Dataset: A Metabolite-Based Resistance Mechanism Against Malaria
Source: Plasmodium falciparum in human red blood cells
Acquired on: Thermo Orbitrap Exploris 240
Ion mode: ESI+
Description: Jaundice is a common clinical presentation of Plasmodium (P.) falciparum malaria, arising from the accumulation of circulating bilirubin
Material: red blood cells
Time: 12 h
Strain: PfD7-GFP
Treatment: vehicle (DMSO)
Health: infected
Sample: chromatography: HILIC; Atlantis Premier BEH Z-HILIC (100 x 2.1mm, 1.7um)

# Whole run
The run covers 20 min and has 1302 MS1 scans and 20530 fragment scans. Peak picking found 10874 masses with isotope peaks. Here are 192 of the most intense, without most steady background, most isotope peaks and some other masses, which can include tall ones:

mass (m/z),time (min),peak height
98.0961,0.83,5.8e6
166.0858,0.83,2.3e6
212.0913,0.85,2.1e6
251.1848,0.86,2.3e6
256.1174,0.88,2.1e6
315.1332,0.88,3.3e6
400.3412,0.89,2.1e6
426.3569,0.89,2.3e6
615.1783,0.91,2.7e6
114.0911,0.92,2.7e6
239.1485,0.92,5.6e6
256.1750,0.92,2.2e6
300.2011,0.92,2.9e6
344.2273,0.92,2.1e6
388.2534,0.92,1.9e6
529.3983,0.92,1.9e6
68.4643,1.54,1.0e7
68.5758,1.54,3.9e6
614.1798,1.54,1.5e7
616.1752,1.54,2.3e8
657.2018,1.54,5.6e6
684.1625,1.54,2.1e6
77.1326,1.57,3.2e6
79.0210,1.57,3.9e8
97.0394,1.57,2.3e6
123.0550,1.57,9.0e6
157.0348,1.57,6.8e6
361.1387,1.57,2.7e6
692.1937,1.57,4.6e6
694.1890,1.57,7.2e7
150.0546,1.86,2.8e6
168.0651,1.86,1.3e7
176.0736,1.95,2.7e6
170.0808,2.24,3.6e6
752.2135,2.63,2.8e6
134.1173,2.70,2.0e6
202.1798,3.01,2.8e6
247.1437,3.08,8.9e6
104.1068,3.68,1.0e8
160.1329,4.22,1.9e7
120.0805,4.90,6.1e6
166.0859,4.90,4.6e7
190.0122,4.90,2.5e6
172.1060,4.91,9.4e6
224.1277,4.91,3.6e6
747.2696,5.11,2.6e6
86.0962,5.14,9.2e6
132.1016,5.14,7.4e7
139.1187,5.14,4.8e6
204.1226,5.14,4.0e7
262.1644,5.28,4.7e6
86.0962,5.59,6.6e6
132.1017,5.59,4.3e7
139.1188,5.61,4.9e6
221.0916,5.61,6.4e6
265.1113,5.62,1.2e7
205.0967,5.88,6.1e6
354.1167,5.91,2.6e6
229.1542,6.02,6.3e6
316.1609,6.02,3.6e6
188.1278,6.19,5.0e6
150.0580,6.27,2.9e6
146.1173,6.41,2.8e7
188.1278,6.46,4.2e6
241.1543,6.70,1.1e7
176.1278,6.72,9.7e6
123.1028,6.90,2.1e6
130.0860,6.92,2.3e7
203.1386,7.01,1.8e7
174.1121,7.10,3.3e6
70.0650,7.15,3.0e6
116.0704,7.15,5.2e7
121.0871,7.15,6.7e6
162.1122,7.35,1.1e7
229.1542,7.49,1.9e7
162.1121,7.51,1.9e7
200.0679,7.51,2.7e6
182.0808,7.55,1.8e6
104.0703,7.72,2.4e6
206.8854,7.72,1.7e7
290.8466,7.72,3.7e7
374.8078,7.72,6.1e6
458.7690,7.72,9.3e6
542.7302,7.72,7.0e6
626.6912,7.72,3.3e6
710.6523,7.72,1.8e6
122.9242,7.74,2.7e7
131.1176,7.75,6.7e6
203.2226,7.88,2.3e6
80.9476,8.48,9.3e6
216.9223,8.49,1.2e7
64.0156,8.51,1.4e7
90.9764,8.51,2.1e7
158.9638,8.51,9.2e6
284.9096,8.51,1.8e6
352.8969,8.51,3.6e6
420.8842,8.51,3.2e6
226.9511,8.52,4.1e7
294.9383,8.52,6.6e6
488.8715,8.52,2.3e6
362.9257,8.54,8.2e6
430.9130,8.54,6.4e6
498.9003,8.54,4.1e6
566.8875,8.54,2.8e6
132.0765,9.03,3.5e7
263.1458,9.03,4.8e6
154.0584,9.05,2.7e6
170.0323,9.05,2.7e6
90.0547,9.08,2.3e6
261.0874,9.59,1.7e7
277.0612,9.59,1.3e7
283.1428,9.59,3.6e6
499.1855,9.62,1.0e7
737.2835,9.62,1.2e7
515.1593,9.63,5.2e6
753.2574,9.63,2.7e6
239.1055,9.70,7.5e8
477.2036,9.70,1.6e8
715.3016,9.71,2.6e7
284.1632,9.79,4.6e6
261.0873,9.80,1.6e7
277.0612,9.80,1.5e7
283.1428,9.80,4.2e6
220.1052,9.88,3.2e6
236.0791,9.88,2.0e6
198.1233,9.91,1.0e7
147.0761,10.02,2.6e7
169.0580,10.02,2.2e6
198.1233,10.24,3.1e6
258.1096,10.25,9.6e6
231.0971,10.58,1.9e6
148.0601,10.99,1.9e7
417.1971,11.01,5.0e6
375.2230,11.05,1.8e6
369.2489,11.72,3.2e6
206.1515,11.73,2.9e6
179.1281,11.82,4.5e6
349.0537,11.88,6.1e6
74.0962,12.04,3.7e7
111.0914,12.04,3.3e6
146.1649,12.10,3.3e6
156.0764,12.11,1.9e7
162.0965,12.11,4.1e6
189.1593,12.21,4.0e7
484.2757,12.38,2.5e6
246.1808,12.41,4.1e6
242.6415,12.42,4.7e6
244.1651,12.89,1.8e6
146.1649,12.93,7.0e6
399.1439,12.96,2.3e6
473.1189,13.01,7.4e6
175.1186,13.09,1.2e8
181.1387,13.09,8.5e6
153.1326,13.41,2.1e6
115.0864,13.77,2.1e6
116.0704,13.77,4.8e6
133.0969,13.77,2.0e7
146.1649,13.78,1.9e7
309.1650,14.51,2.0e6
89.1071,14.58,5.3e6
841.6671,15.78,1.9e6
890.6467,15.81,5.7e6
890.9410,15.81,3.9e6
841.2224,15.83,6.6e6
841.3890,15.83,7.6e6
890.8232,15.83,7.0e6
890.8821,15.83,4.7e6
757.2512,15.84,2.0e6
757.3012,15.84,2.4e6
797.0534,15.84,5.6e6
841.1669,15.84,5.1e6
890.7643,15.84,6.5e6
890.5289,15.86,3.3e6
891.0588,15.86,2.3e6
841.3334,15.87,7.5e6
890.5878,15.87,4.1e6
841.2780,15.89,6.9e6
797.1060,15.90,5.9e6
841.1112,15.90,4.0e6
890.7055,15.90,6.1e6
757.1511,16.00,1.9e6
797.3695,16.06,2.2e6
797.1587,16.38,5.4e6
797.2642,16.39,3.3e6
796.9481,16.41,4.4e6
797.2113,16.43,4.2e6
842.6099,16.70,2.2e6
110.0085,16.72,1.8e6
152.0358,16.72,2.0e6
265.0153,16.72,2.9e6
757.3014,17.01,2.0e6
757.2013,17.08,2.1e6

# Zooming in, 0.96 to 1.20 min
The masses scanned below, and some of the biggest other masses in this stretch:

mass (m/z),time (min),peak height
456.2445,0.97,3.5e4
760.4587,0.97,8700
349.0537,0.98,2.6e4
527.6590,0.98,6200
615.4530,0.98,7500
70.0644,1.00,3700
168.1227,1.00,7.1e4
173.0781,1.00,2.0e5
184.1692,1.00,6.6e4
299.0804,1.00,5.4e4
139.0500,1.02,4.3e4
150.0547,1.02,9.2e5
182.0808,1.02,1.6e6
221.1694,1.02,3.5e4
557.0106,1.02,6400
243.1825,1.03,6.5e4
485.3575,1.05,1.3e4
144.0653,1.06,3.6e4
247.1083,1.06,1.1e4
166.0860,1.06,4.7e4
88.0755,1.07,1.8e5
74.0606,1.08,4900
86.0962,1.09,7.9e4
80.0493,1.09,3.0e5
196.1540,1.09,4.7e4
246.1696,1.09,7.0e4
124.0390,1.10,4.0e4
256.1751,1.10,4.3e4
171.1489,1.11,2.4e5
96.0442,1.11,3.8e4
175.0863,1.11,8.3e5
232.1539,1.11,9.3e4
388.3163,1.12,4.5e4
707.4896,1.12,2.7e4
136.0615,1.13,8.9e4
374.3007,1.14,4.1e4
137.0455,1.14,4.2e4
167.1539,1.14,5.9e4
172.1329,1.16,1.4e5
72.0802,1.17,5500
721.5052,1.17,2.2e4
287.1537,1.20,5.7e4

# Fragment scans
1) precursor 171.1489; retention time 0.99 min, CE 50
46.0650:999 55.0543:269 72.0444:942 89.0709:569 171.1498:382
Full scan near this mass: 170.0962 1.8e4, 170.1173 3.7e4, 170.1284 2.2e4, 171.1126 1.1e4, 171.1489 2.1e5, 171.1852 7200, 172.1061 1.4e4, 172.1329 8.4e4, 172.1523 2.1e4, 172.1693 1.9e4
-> [M+H]+ of C9H18N2O: 3-Cyclohexyl-1,1-dimethylurea, CN(C)C(=O)NC1CCCCC1.
Ranked candidates for C9H18N2O [M+H]+:
- 3-Cyclohexyl-1,1-dimethylurea, CN(C)C(=O)NC1CCCCC1 (0.92)
- something else (0.08)
Peak formulas, by exact mass:
- 171.1498 C9H19N2O+ (precursor)
- 89.0709 C3H9N2O+ (C6H10 lost)
- 72.0444 C3H6NO+ (C6H13N lost)
- 55.0543 C4H7+
- 46.0650 C2H8N+

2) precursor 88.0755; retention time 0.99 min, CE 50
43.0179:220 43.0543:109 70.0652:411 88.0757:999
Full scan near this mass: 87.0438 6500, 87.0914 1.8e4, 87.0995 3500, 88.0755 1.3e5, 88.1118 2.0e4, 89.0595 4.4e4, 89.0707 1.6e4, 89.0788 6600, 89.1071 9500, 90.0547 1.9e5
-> Ion C4H10NO+, likely [M+H]+ of C4H9NO; structure open.
Peak formulas, by exact mass:
- 88.0757 C4H10NO+ (precursor)
- 70.0652 C4H8N+ (H2O lost)
- 43.0543 C3H7+ (CH3NO lost)
- 43.0179 C2H3O+ (C2H7N lost)

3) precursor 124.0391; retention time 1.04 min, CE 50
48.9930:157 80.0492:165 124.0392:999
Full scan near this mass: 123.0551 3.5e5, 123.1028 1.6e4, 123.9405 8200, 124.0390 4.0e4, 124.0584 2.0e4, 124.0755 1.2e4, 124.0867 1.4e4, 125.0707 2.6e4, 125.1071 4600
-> Ion C6H6NO2+, likely [M+H]+ of C6H5NO2; structure open. A better scan would help confirm this. The spectrum may be mixed.
Ranked candidates:
- nicotinic acid, O=C(O)c1cccnc1 as [M+H]+ (0.39)
- Isonicotinic acid, O=C(O)c1ccncc1 as [M+H]+ (0.06)
- pyridin-1-ium-1-carboxylic acid, O=C(O)[n+]1ccccc1 as [M]+ (0.06)
- something else (0.49)
Peak formulas, by exact mass:
- 124.0392 C6H6NO2+ (precursor)
- 80.0492 C5H6N+ (CO2 lost)

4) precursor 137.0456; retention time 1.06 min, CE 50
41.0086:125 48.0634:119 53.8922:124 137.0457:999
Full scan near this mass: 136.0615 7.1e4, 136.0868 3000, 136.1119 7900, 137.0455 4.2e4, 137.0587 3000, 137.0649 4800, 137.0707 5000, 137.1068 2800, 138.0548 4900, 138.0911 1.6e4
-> Tentative composition C5H5N4O+.

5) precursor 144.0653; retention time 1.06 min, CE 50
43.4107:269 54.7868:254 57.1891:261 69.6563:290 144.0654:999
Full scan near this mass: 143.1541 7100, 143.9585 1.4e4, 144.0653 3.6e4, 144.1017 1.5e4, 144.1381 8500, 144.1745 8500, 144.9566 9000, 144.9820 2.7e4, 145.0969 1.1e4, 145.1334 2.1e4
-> Composition C6H10NO3+; not identified further. A better scan would help confirm this. The spectrum may be mixed.

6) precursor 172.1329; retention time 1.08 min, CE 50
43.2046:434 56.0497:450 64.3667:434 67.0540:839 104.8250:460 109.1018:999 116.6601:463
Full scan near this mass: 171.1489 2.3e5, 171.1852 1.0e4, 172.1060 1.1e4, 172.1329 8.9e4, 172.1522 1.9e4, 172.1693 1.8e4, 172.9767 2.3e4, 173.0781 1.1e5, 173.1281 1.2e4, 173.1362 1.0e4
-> Ion C9H18NO2+, likely [M+H]+ of C9H17NO2; structure open.
Ranked candidates for C9H17NO2 [M+H]+:
- 2-aminonon-8-enoic acid, C=CCCCCCC(N)C(=O)O (0.08)
- 3-amino-1-propan-2-ylcyclopentane-1-carboxylic acid, CC(C)C1(C(=O)O)CCC(N)C1 (0.04)
- something else (0.88)
Peak formulas, by exact mass:
- 109.1018 C8H13+ (CH5NO2 lost)
- 67.0540 C5H7+
- 56.0497 C3H6N+

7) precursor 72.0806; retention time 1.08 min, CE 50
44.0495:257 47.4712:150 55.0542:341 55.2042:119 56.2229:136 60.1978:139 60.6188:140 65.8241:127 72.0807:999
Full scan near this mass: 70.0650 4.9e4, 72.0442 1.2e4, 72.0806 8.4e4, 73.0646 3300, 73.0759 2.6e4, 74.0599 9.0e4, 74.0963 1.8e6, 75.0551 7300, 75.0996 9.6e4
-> Ion C4H10N+, likely [M+H]+ of C4H9N; structure open.

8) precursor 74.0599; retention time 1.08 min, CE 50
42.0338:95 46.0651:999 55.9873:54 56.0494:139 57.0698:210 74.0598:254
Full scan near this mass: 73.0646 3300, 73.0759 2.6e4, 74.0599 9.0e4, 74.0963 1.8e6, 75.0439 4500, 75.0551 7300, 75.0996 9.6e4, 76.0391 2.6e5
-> Ion C3H8NO+, likely [M+H]+ of C3H7NO; structure open. The spectrum may be mixed.
Ranked candidates for C3H7NO [M+H]+:
- Dimethylformamide, CN(C)C=O (0.49)
- N-Methylacetamide, CNC(C)=O (0.11)
- something else (0.40)
Peak formulas, by exact mass:
- 74.0598 C3H8NO+ (precursor)
- 56.0494 C3H6N+ (H2O lost)
- 46.0651 C2H8N+ (CO lost)
- 42.0338 C2H4N+ (CH4O lost)

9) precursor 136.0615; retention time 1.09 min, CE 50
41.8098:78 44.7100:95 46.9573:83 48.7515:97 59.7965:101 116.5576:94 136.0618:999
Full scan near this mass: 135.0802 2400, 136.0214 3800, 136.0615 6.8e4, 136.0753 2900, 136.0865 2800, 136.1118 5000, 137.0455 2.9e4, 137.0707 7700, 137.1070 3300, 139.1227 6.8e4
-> Composition C5H6N5+; not identified further. A better scan would help confirm this.

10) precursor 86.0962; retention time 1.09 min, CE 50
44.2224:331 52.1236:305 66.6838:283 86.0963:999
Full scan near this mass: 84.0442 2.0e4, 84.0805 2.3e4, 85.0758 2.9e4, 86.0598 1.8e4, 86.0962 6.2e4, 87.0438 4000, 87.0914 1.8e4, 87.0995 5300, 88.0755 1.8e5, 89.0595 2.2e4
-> Composition C5H12N+; not identified further. A better scan would help confirm this.

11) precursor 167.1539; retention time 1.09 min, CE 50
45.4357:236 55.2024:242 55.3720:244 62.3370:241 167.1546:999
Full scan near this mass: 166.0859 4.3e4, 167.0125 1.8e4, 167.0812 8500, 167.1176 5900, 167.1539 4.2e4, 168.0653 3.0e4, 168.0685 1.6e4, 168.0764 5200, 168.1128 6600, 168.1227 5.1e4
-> Tentative composition C10H19N2+. A better scan would help confirm this.

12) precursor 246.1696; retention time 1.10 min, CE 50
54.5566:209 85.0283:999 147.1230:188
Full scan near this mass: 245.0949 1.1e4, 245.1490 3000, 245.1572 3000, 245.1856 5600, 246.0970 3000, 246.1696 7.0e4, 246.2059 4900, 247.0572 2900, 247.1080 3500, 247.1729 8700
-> Composition C12H24NO4+; not identified further. A better scan would help confirm this.
Peak formulas, by exact mass:
- 85.0283 C4H5O2+

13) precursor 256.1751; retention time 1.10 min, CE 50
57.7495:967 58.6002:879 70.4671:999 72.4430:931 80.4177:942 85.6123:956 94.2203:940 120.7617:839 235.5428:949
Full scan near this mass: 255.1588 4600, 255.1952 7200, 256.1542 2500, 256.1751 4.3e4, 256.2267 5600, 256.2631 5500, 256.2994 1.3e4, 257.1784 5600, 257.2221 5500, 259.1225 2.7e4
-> Composition C10H26NO6+; not identified further. A better scan would help confirm this. Much of the strong signal is not assigned to this ion.

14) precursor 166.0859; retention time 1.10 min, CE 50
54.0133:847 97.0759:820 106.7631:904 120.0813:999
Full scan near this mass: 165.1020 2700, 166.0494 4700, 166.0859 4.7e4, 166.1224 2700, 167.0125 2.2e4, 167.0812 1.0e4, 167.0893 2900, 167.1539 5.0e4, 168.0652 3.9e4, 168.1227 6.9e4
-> Ion C9H12NO2+, likely [M+H]+ of C9H11NO2; structure open. Much of the strong signal is not assigned to this ion.

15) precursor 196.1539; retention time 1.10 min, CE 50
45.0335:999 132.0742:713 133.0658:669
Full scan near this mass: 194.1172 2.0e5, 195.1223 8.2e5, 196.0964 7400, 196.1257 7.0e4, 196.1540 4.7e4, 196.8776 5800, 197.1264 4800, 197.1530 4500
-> Tentative composition C8H22NO4+. The spectrum may be mixed.

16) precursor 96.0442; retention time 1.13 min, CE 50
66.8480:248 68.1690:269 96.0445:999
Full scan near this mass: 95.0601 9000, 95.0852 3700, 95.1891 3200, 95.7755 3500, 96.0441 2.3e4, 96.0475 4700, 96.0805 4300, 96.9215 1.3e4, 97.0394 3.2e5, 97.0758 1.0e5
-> Tentative composition C5H6NO+. May be an in-source fragment.

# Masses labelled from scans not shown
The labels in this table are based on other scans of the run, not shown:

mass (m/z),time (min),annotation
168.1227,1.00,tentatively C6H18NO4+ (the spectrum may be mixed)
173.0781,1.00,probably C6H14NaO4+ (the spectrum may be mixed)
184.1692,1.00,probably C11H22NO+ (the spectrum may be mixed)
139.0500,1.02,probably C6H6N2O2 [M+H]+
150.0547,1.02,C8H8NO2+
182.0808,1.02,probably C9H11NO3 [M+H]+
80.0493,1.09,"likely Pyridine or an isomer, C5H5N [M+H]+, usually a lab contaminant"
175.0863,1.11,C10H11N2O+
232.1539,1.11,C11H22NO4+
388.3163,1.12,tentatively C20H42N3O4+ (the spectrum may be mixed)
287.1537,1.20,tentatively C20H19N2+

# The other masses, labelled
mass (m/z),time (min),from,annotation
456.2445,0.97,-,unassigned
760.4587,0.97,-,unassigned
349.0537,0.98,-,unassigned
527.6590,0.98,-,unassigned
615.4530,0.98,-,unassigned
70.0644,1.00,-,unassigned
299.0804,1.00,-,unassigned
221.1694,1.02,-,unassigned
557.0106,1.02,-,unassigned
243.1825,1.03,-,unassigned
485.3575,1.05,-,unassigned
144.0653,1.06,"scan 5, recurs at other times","probably C6H10NO3+ (the spectrum may be mixed) (perhaps background, or a peak's tail)"
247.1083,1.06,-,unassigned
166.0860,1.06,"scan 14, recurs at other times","probably C9H11NO2 [M+H]+ (the spectrum may be mixed) (perhaps background, or a peak's tail)"
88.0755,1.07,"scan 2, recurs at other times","probably C4H9NO [M+H]+ (perhaps background, or a peak's tail)"
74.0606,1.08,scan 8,probably C3H7NO [M+H]+ (the spectrum may be mixed)
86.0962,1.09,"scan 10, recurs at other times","probably C5H12N+ (perhaps background, or a peak's tail)"
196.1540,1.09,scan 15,tentatively C8H22NO4+ (the spectrum may be mixed)
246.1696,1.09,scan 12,probably C12H24NO4+
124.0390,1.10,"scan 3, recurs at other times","probably C6H5NO2 [M+H]+ (the spectrum may be mixed) (perhaps background, or a peak's tail)"
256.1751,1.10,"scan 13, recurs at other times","probably C10H26NO6+ (the spectrum may be mixed) (perhaps background, or a peak's tail)"
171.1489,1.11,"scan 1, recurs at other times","3-Cyclohexyl-1,1-dimethylurea, C9H18N2O [M+H]+ (perhaps background, or a peak's tail)"
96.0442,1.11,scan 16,tentatively C5H6NO+
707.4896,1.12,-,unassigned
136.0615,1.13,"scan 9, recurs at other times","probably C5H6N5+ (perhaps background, or a peak's tail)"
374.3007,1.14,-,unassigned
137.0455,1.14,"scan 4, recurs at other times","tentatively C5H5N4O+ (perhaps background, or a peak's tail)"
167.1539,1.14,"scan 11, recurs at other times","tentatively C10H19N2+ (perhaps background, or a peak's tail)"
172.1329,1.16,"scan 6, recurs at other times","probably C9H17NO2 [M+H]+ (perhaps background, or a peak's tail)"
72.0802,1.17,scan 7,probably C4H9N [M+H]+
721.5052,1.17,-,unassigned